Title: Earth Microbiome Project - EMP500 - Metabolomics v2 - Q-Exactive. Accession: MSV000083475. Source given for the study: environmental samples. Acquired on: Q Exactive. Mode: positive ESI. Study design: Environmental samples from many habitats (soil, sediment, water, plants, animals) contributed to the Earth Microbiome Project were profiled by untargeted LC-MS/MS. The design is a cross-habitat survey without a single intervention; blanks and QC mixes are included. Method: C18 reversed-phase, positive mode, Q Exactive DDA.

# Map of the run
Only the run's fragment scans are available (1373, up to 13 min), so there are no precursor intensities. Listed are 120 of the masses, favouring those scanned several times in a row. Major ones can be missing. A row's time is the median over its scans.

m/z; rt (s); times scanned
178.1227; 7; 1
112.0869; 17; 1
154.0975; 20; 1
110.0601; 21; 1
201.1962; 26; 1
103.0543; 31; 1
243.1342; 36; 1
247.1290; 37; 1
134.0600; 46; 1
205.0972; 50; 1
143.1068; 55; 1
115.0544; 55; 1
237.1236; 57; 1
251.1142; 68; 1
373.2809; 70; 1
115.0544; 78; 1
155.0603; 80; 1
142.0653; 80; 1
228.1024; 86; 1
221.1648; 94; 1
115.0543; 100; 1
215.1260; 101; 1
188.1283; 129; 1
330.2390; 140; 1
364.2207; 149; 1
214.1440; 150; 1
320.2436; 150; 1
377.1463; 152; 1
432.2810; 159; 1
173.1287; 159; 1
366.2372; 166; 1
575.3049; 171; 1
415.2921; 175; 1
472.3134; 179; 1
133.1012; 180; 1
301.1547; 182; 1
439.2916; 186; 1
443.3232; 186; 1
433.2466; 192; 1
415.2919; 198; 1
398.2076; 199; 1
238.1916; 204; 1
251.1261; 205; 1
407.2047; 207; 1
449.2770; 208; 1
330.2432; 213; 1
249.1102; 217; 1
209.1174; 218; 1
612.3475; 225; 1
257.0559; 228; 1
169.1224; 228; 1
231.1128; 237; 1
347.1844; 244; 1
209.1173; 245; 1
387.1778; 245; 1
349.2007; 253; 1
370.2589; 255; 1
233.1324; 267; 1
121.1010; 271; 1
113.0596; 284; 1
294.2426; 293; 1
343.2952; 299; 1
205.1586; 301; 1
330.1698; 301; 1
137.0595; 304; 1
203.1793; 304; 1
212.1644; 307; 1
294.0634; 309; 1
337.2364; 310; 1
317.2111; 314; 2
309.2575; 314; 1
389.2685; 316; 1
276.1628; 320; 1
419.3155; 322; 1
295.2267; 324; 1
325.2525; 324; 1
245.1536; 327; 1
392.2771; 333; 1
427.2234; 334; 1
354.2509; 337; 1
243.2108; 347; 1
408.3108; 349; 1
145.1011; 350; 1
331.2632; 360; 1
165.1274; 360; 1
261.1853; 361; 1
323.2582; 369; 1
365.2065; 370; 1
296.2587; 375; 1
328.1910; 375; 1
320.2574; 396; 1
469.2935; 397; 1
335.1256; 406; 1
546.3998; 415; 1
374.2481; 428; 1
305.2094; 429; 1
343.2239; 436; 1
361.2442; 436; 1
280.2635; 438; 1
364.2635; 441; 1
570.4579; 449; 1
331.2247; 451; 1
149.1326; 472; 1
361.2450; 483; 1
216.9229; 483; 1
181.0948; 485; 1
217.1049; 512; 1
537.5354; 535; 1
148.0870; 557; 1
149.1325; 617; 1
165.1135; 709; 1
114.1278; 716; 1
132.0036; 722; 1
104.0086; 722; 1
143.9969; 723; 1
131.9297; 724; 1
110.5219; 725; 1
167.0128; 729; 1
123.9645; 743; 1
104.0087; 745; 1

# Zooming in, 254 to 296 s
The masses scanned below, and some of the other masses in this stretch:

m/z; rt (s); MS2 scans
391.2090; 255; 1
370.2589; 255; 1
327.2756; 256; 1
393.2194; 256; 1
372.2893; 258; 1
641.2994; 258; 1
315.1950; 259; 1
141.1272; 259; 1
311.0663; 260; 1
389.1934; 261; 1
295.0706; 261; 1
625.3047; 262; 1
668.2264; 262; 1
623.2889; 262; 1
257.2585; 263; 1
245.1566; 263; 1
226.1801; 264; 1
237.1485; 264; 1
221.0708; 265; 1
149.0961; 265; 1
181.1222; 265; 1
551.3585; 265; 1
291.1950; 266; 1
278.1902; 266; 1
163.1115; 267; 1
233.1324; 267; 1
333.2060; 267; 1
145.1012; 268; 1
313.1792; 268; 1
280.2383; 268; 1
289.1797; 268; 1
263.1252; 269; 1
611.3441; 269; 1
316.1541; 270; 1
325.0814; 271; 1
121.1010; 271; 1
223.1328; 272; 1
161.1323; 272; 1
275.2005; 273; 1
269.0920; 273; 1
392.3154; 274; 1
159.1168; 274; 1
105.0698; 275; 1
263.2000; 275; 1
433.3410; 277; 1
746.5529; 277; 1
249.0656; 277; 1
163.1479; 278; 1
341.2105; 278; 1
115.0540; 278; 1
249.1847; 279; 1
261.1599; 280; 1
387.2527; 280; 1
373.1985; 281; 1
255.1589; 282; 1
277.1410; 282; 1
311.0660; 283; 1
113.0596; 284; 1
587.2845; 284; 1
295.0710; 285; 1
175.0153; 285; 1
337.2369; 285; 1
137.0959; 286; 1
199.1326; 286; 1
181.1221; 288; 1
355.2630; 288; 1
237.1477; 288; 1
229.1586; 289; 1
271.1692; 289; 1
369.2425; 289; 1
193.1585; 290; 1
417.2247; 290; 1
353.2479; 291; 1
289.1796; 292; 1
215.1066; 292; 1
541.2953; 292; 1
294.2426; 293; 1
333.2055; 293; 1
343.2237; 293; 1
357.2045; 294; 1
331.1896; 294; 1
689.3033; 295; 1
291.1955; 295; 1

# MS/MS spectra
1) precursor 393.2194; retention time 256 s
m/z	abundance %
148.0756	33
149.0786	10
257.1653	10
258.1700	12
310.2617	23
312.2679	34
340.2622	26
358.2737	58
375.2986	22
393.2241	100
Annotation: Unknown.

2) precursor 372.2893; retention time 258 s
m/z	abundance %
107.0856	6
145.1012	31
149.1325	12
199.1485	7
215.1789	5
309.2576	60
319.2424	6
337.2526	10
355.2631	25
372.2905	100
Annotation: The ion is C24H38NO2+. Class: Steroids and steroid derivatives.
Peak assignments: 372.2905 C24H38NO2+ precursor; 355.2631 C24H35O2+ loss of NH3; 337.2526 C24H33O+ loss of H2O + NH3; 319.2424 C24H31+ loss of 2 H2O + NH3; 309.2576 C23H33+ loss of CH5NO2; 215.1789 C16H23+; 199.1485 C15H19+; 149.1325 C11H17+; 145.1012 C11H13+; 107.0856 C8H11+

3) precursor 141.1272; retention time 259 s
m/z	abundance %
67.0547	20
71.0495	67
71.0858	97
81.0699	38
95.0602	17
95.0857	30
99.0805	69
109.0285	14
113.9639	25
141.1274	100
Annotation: Likely formula C9H16O ([M+H]+, ion C9H17O+).
Peak assignments: 141.1274 C9H17O+ precursor; 99.0805 C6H11O+ loss of C3H6; 95.0857 C7H11+ loss of C2H6O; 81.0699 C6H9+ loss of C3H8O; 71.0858 C5H11+ loss of C4H6O; 71.0495 C4H7O+ loss of C5H10; 67.0547 C5H7+ loss of C4H10O

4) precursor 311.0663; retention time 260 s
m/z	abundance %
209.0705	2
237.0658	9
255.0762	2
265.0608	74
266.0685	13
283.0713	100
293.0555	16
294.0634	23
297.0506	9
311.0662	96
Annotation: Likely formula C16H10N2O5 ([M+H]+, ion C16H11N2O5+).
Peak assignments: 311.0662 C16H11N2O5+ precursor; 297.0506 C15H9N2O5+ loss of CH2; 294.0634 C16H10N2O4+•; 293.0555 C16H9N2O4+ loss of H2O; 283.0713 C15H11N2O4+ loss of CO; 266.0685 C15H10N2O3+•; 265.0608 C15H9N2O3+ loss of CH2O2; 237.0658 C14H9N2O2+ loss of C2H2O3

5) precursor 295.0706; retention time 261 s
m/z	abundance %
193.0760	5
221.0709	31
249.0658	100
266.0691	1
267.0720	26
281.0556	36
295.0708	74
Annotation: The ion is C16H11N2O4+.
Peak assignments: 295.0708 C16H11N2O4+ precursor; 281.0556 C15H9N2O4+ loss of CH2; 249.0658 C15H9N2O2+ loss of CH2O2; 221.0709 C14H9N2O+ loss of C2H2O3; 193.0760 C13H9N2+

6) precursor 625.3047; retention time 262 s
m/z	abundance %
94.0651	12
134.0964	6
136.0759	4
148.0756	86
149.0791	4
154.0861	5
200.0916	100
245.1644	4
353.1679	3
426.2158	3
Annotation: Likely formula C33H44N4O6S ([M+H]+, ion C33H45N4O6S+).
Peak assignments: 200.0916 C9H14NO4+; 154.0861 C8H12NO2+; 148.0756 C9H10NO+; 134.0964 C9H12N+; 94.0651 C6H8N+

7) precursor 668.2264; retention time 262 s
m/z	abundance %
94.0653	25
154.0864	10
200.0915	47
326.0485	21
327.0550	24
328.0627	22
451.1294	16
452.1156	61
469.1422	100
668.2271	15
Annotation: Small ions: 154.0864 C8H12NO2+, 94.0653 C6H8N+.

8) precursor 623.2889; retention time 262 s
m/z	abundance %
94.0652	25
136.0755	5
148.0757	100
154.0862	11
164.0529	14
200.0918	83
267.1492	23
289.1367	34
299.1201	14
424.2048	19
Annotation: Small ions: 154.0862 C8H12NO2+, 136.0755 C8H10NO+, 94.0652 C6H8N+.

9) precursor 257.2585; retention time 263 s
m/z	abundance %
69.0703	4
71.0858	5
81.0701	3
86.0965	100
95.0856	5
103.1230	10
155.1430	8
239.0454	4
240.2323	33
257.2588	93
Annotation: Level 2: C15H32N2O | [M+H]+ | C(CCCC)CCCCC(=O)NCCCCCN.
Peak assignments: 257.2588 C15H33N2O+ precursor; 240.2323 C15H30NO+ loss of NH3; 155.1430 C10H19O+; 103.1230 C5H15N2+; 95.0856 C7H11+; 86.0965 C5H12N+; 81.0701 C6H9+; 71.0858 C5H11+; 69.0703 C5H9+

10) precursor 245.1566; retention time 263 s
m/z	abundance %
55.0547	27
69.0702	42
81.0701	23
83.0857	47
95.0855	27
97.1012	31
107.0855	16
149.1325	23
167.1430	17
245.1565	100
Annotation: Small ions: 167.1430 C11H19O+, 97.1012 C7H13+, 95.0855 C7H11+, 83.0857 C6H11+, 81.0701 C6H9+, 69.0702 C5H9+, 55.0547 C4H7+.

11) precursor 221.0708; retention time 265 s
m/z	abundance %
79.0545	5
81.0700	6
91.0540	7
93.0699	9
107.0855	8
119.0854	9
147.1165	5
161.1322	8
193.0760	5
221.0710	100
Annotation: Neutral losses: CO to 193.0760. Small ions: 119.0854 C9H11+, 107.0855 C8H11+, 93.0699 C7H9+, 91.0540 C7H7+, 81.0700 C6H9+, 79.0545 C6H7+.

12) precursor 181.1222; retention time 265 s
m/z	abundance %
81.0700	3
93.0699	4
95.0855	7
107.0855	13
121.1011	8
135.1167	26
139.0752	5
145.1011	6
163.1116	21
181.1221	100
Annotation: [M+H]+ of Dihydroactinidiolide (C11H16O2); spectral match. CC1(C)CCCC2(C)OC(=O)C=C12.
Peak assignments: 181.1221 C11H17O2+ precursor; 163.1116 C11H15O+ loss of H2O; 145.1011 C11H13+ loss of 2 H2O; 139.0752 C8H11O2+ loss of C3H6; 135.1167 C10H15+ loss of CH2O2; 121.1011 C9H13+ loss of C2H4O2; 107.0855 C8H11+ loss of C3H6O2; 95.0855 C7H11+ loss of C4H6O2; 93.0699 C7H9+ loss of C4H8O2; 81.0700 C6H9+

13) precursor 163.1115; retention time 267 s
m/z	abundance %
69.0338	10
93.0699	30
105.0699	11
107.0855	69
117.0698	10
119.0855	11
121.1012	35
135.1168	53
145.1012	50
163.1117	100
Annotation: Comes out with scan 12, and the two masses fit one molecule, C11H16O2, as [M+H]+ there and [M+H-H2O]+ here. The ion is then C11H15O+.
Peak assignments: 163.1117 C11H15O+ precursor; 145.1012 C11H13+ loss of H2O; 135.1168 C10H15+ loss of CO; 121.1012 C9H13+ loss of C2H2O; 119.0855 C9H11+ loss of C2H4O; 117.0698 C9H9+ loss of C2H6O; 107.0855 C8H11+ loss of C3H4O; 105.0699 C8H9+ loss of C3H6O; 93.0699 C7H9+ loss of C4H6O; 69.0338 C4H5O+ loss of C7H10

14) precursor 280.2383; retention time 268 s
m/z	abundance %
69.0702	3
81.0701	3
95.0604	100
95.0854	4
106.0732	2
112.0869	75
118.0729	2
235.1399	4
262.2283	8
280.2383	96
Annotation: Likely formula C16H29N3O ([M+H]+, ion C16H30N3O+).
Peak assignments: 280.2383 C16H30N3O+ precursor; 262.2283 C16H28N3+ loss of H2O; 112.0869 C5H10N3+; 95.0854 C7H11+; 95.0604 C5H7N2+

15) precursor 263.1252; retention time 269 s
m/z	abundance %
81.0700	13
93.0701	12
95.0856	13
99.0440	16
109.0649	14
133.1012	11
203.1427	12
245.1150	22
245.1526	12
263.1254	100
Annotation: Ion formula probably C13H20NaO4+.
Peak assignments: 263.1254 C13H20NaO4+ precursor; 245.1150 C13H18NaO3+ loss of H2O; 133.1012 C10H13+; 109.0649 C7H9O+; 99.0440 C5H7O2+; 95.0856 C7H11+; 93.0701 C7H9+; 81.0700 C6H9+

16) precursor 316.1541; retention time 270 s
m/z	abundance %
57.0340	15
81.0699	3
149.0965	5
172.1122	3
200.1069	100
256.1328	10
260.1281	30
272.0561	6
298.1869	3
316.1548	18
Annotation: The ion is C18H22NO4+.
Peak assignments: 316.1548 C18H22NO4+ precursor; 260.1281 C15H18NO3+ loss of C3H4O; 256.1328 C16H18NO2+ loss of C2H4O2; 200.1069 C13H14NO+; 149.0965 C10H13O+; 57.0340 C3H5O+

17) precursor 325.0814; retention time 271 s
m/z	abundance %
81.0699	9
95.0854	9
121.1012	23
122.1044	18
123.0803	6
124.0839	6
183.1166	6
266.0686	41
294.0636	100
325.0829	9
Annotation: Tentative formulas, best first: C13H19NaO6P+ 0.10; C17H13N2O5+ 0.09. Small ions: 123.0803 C8H11O+, 121.1012 C9H13+, 95.0854 C7H11+, 81.0699 C6H9+.

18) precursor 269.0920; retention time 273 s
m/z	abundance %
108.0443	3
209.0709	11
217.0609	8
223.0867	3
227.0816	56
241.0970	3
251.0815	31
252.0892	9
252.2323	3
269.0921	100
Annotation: Likely formula C15H12N2O3 ([M+H]+, ion C15H13N2O3+).
Peak assignments: 269.0921 C15H13N2O3+ precursor; 252.0892 C15H12N2O2+•; 251.0815 C15H11N2O2+ loss of H2O; 241.0970 C14H13N2O2+ loss of CO; 227.0816 C13H11N2O2+ loss of C2H2O; 223.0867 C14H11N2O+ loss of CH2O2; 217.0609 C11H9N2O3+ loss of C4H4; 209.0709 C13H9N2O+ loss of C2H4O2; 108.0443 C6H6NO+

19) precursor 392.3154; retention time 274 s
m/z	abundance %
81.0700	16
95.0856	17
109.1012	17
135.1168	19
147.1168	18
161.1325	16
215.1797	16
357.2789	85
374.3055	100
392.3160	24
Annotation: The ion is C24H42NO3+.
Peak assignments: 392.3160 C24H42NO3+ precursor; 374.3055 C24H40NO2+ loss of H2O; 357.2789 C24H37O2+ loss of H2O + NH3; 215.1797 C16H23+; 161.1325 C12H17+; 147.1168 C11H15+; 135.1168 C10H15+; 109.1012 C8H13+; 95.0856 C7H11+; 81.0700 C6H9+

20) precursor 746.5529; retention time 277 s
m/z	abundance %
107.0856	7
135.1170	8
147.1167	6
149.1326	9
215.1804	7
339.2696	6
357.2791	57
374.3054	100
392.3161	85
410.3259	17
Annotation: Small ions: 149.1326 C11H17+, 147.1167 C11H15+, 135.1170 C10H15+, 107.0856 C8H11+.

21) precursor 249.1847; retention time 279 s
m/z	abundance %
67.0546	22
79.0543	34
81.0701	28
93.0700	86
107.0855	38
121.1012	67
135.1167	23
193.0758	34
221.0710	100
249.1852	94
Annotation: The ion is C16H25O2+.
Peak assignments: 249.1852 C16H25O2+ precursor; 135.1167 C10H15+; 121.1012 C9H13+; 107.0855 C8H11+; 93.0700 C7H9+; 81.0701 C6H9+; 79.0543 C6H7+; 67.0546 C5H7+

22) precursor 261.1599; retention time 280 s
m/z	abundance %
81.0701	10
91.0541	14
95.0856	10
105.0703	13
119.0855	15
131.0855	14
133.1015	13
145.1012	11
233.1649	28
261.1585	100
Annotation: Ion formula probably C15H21N2O2+.
Peak assignments: 261.1585 C15H21N2O2+ precursor; 233.1649 C14H21N2O+ loss of CO; 145.1012 C11H13+; 133.1015 C10H13+; 131.0855 C10H11+; 119.0855 C9H11+; 105.0703 C8H9+; 95.0856 C7H11+; 91.0541 C7H7+; 81.0701 C6H9+

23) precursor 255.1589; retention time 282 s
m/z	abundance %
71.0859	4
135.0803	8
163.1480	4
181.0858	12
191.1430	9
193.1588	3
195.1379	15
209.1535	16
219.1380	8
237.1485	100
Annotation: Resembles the [M+H]+ spectrum of Loliolide (CC1(C)CC(O)CC2(C)OC(=O)C=C12, m/z 197.1172); the precursor differs by +C3H6O. (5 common, 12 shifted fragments) So [M+H]+ of C14H22O4. The link is tentative.
Peak assignments: 237.1485 C14H21O3+ loss of H2O; 219.1380 C14H19O2+ loss of 2 H2O; 209.1535 C13H21O2+ loss of CH2O2; 195.1379 C12H19O2+ loss of C2H4O2; 193.1588 C13H21O+ loss of CH2O3; 191.1430 C13H19O+ loss of CH2O2 + H2O; 181.0858 C10H13O3+ loss of C4H10O; 135.0803 C9H11O+

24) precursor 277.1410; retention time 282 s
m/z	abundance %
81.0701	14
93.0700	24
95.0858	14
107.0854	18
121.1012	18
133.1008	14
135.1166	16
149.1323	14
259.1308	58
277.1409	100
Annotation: Comes out with scan 23, and the two masses fit one molecule, C14H22O4, as [M+H]+ there and [M+Na]+ here. The ion is then C14H22NaO4+.
Peak assignments: 277.1409 C14H22NaO4+ precursor; 259.1308 C14H20NaO3+ loss of H2O; 149.1323 C11H17+; 135.1166 C10H15+; 133.1008 C10H13+; 121.1012 C9H13+; 107.0854 C8H11+; 95.0858 C7H11+; 93.0700 C7H9+; 81.0701 C6H9+

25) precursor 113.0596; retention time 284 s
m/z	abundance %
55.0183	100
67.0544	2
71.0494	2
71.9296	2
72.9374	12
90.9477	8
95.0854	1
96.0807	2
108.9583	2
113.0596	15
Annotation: Likely formula C6H8O2 ([M+H]+, ion C6H9O2+). A better scan would help confirm this.
Peak assignments: 113.0596 C6H9O2+ precursor; 55.0183 C3H3O+ loss of C3H6O
Possible structures for C6H8O2 [M+H]+ (probability): 2-(Methoxymethyl)furan, COCc1ccco1 (0.12); 4-methoxy-4H-pyran, COC1C=COC=C1 (0.03); other (0.85)

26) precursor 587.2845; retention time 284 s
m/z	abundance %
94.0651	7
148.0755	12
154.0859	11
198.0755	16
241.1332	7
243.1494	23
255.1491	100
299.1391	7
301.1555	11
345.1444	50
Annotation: Likely formula C33H38N4O6 ([M+H]+, ion C33H39N4O6+). Class: Tetrapyrroles and derivatives.
Peak assignments: 345.1444 C18H21N2O5+; 301.1555 C17H21N2O3+; 299.1391 C17H19N2O3+; 255.1491 C16H19N2O+; 243.1494 C15H19N2O+; 241.1332 C15H17N2O+; 198.0755 C9H12NO4+; 154.0859 C8H12NO2+; 148.0755 C9H10NO+; 94.0651 C6H8N+

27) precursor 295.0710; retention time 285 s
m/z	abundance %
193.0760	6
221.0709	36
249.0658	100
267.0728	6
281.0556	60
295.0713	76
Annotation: The ion is C16H11N2O4+.
Peak assignments: 295.0713 C16H11N2O4+ precursor; 281.0556 C15H9N2O4+ loss of CH2; 249.0658 C15H9N2O2+ loss of CH2O2; 221.0709 C14H9N2O+ loss of C2H2O3; 193.0760 C13H9N2+

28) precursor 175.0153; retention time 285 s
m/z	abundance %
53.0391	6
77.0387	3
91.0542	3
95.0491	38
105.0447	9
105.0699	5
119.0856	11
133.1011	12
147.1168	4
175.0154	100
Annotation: [M+H]+ of C6H7O4P; a weak lead is Phenylphosphoric acid, O=P(O)(O)Oc1ccccc1 or something close to it.
Peak assignments: 175.0154 C6H8O4P+ precursor; 95.0491 C6H7O+ loss of HPO3; 77.0387 C6H5+ loss of H3PO4; 53.0391 C4H5+
Possible structures for C6H7O4P [M+H]+ (probability): Phenylphosphoric acid, O=P(O)(O)Oc1ccccc1 (0.26); O=[PH](O)OOc1ccccc1 (in silico) (0.03); other (0.71)

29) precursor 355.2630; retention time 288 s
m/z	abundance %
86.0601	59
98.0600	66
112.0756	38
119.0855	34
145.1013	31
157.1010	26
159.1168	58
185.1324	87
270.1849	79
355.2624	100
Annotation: Likely formula C24H38O4 ([M+H-2H2O]+, ion C24H35O2+).
Peak assignments: 355.2624 C24H35O2+ precursor; 185.1324 C14H17+; 159.1168 C12H15+; 157.1010 C12H13+; 145.1013 C11H13+; 119.0855 C9H11+
Possible structures for C24H38O4 [M+H-2H2O]+ (probability): Apocholic acid, CC(CCC(=O)O)C1CCC2=C3CCC4CC(O)CCC4(C)C3CC(O)C21C (0.10); 7alpha,12alpha-Dihydroxy-5beta-chol-3-en-24-oic Acid, CC(CCC(=O)O)C1CCC2C3C(O)CC4C=CCCC4(C)C3CC(O)C12C (0.07); 7alpha-hydroxy-3-oxo-5beta-cholan-24-oate, CC(CCC(=O)O)C1CCC2C3C(O)CC4CC(=O)CCC4(C)C3CCC12C (0.05); other (0.78)

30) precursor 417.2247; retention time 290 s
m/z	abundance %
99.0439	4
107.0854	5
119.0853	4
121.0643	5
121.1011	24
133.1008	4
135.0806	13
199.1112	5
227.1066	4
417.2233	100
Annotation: Ion formula probably C22H34NaO6+.
Peak assignments: 417.2233 C22H34NaO6+ precursor; 227.1066 C15H15O2+; 199.1112 C14H15O+; 135.0806 C9H11O+; 133.1008 C10H13+; 121.1011 C9H13+; 121.0643 C8H9O+; 119.0853 C9H11+; 107.0854 C8H11+; 99.0439 C5H7O2+

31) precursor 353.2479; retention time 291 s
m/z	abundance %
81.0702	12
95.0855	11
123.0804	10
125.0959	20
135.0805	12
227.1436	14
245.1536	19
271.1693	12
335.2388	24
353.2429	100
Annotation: Small ions: 135.0805 C9H11O+, 125.0959 C8H13O+, 123.0804 C8H11O+, 95.0855 C7H11+, 81.0702 C6H9+.

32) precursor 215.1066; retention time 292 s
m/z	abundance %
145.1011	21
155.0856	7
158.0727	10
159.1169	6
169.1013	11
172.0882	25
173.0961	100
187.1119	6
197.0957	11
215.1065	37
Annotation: The ion is C14H15O2+.
Peak assignments: 215.1065 C14H15O2+ precursor; 197.0957 C14H13O+ loss of H2O; 187.1119 C13H15O+ loss of CO; 173.0961 C12H13O+ loss of C2H2O; 172.0882 C12H12O+•; 169.1013 C13H13+ loss of CH2O2; 159.1169 C12H15+ loss of C2O2; 155.0856 C12H11+ loss of C2H4O2; 145.1011 C11H13+ loss of C3H2O2

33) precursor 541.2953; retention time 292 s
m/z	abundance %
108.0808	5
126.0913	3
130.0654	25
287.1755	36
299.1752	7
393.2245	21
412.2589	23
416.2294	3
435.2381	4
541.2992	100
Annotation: Tentative formulas, best first: C27H45N2O7S+ 0.15. Small ions: 130.0654 C9H8N+, 126.0913 C7H12NO+, 108.0808 C7H10N+.

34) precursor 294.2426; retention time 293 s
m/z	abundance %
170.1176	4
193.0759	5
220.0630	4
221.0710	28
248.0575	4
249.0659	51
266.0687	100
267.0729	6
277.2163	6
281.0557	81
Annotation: The ion is C18H32NO2+. A better scan would help confirm this. Much of the strong signal is not assigned to this ion.

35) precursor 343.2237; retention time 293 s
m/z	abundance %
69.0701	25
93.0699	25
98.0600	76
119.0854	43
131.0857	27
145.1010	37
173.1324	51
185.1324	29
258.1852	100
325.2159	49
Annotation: Tentative formulas, best first: C17H31N2O5+ 0.74. The first would be C17H30N2O5 as [M+H]+. Under C17H31N2O5+: peaks explained: 185.1324 C14H17+, 173.1324 C13H17+, 145.1010 C11H13+, 131.0857 C10H11+, 119.0854 C9H11+, 98.0600 C5H8NO+, 93.0699 C7H9+, 69.0701 C5H9+.

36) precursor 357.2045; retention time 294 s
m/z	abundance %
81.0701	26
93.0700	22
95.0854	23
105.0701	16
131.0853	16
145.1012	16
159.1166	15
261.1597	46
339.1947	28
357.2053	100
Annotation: Ion formula probably C22H29O4+. A better scan would help confirm this.
Peak assignments: 357.2053 C22H29O4+ precursor; 339.1947 C22H27O3+ loss of H2O; 159.1166 C12H15+; 145.1012 C11H13+; 131.0853 C10H11+; 105.0701 C8H9+; 95.0854 C7H11+; 93.0700 C7H9+; 81.0701 C6H9+

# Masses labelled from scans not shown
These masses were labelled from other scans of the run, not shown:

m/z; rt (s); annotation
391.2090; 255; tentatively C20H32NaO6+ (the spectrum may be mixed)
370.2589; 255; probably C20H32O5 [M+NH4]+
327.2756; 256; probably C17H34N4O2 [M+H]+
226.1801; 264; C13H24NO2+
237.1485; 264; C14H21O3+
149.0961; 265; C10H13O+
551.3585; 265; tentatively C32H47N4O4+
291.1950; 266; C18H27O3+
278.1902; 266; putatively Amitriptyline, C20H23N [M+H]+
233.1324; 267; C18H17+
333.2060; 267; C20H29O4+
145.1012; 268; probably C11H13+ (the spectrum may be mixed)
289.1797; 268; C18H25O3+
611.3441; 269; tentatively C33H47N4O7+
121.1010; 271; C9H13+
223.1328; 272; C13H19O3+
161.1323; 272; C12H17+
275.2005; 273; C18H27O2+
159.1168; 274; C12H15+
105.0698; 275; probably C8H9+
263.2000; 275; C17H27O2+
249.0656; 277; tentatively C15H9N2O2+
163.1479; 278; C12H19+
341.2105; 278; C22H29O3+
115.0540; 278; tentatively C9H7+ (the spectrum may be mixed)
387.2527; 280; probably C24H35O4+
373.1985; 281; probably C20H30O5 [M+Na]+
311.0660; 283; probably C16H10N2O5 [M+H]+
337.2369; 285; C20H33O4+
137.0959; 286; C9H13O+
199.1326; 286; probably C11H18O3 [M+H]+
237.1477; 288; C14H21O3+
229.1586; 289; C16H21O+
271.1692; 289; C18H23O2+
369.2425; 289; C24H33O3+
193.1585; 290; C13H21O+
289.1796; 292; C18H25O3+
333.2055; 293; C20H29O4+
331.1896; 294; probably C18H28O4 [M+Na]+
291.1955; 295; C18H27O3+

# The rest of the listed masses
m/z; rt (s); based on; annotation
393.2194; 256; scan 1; unlabelled
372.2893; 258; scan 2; C24H38NO2+
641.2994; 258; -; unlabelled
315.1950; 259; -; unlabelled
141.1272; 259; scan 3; probably C9H16O [M+H]+
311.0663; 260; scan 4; probably C16H10N2O5 [M+H]+
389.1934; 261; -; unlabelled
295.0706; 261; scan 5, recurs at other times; C16H11N2O4+ (perhaps background, or a peak's tail)
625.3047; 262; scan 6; probably C33H44N4O6S [M+H]+
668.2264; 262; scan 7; unlabelled
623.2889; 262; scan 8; unlabelled
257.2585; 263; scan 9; putatively CCCCCCCCCC(=O)NCCCCCN, C15H32N2O [M+H]+
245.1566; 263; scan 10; unlabelled
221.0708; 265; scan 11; unlabelled
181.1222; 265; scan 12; putatively Dihydroactinidiolide, C11H16O2 [M+H]+
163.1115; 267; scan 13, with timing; probably [M+H-H2O]+ of the molecule that gives 181.1222 (putatively Dihydroactinidiolide)
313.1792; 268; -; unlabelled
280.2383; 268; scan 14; probably C16H29N3O [M+H]+
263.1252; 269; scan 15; tentatively C13H20NaO4+
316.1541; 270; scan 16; C18H22NO4+
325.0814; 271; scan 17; unlabelled
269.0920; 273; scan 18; probably C15H12N2O3 [M+H]+
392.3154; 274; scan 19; C24H42NO3+
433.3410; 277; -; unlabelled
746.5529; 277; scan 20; unlabelled
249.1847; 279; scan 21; C16H25O2+
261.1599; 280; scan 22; tentatively C15H21N2O2+
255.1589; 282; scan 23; probably C14H22O4 [M+H]+
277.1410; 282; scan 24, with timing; probably [M+Na]+ of the molecule that gives 255.1589 (C14H22O4)
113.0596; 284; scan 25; probably C6H8O2 [M+H]+
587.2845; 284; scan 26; probably C33H38N4O6 [M+H]+
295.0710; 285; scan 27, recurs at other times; C16H11N2O4+ (perhaps background, or a peak's tail)
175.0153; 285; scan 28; tentatively Phenylphosphoric acid or an isomer, C6H7O4P [M+H]+
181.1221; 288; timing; probably [M+H-H2O]+ of the molecule that gives 199.1326 (C11H18O3)
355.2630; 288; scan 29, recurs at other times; probably C24H38O4 [M+H-2H2O]+ (perhaps background, or a peak's tail)
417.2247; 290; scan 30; tentatively C22H34NaO6+
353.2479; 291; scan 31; unlabelled
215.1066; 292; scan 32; C14H15O2+
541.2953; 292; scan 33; unlabelled
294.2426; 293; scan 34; probably C18H32NO2+ (the spectrum may be mixed)
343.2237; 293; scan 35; unlabelled
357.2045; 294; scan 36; tentatively C22H29O4+
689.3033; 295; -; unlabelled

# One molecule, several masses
- At 265 s, 2 masses probably come from one molecule, putatively Dihydroactinidiolide (C11H16O2): 181.1222 [M+H]+ and 163.1115 [M+H-H2O]+.
- At 282 s, 2 masses probably come from one molecule, C14H22O4: 255.1589 [M+H]+ and 277.1410 [M+Na]+.
- At 286 s, 2 masses probably come from one molecule, C11H18O3: 199.1326 [M+H]+ and 181.1221 [M+H-H2O]+.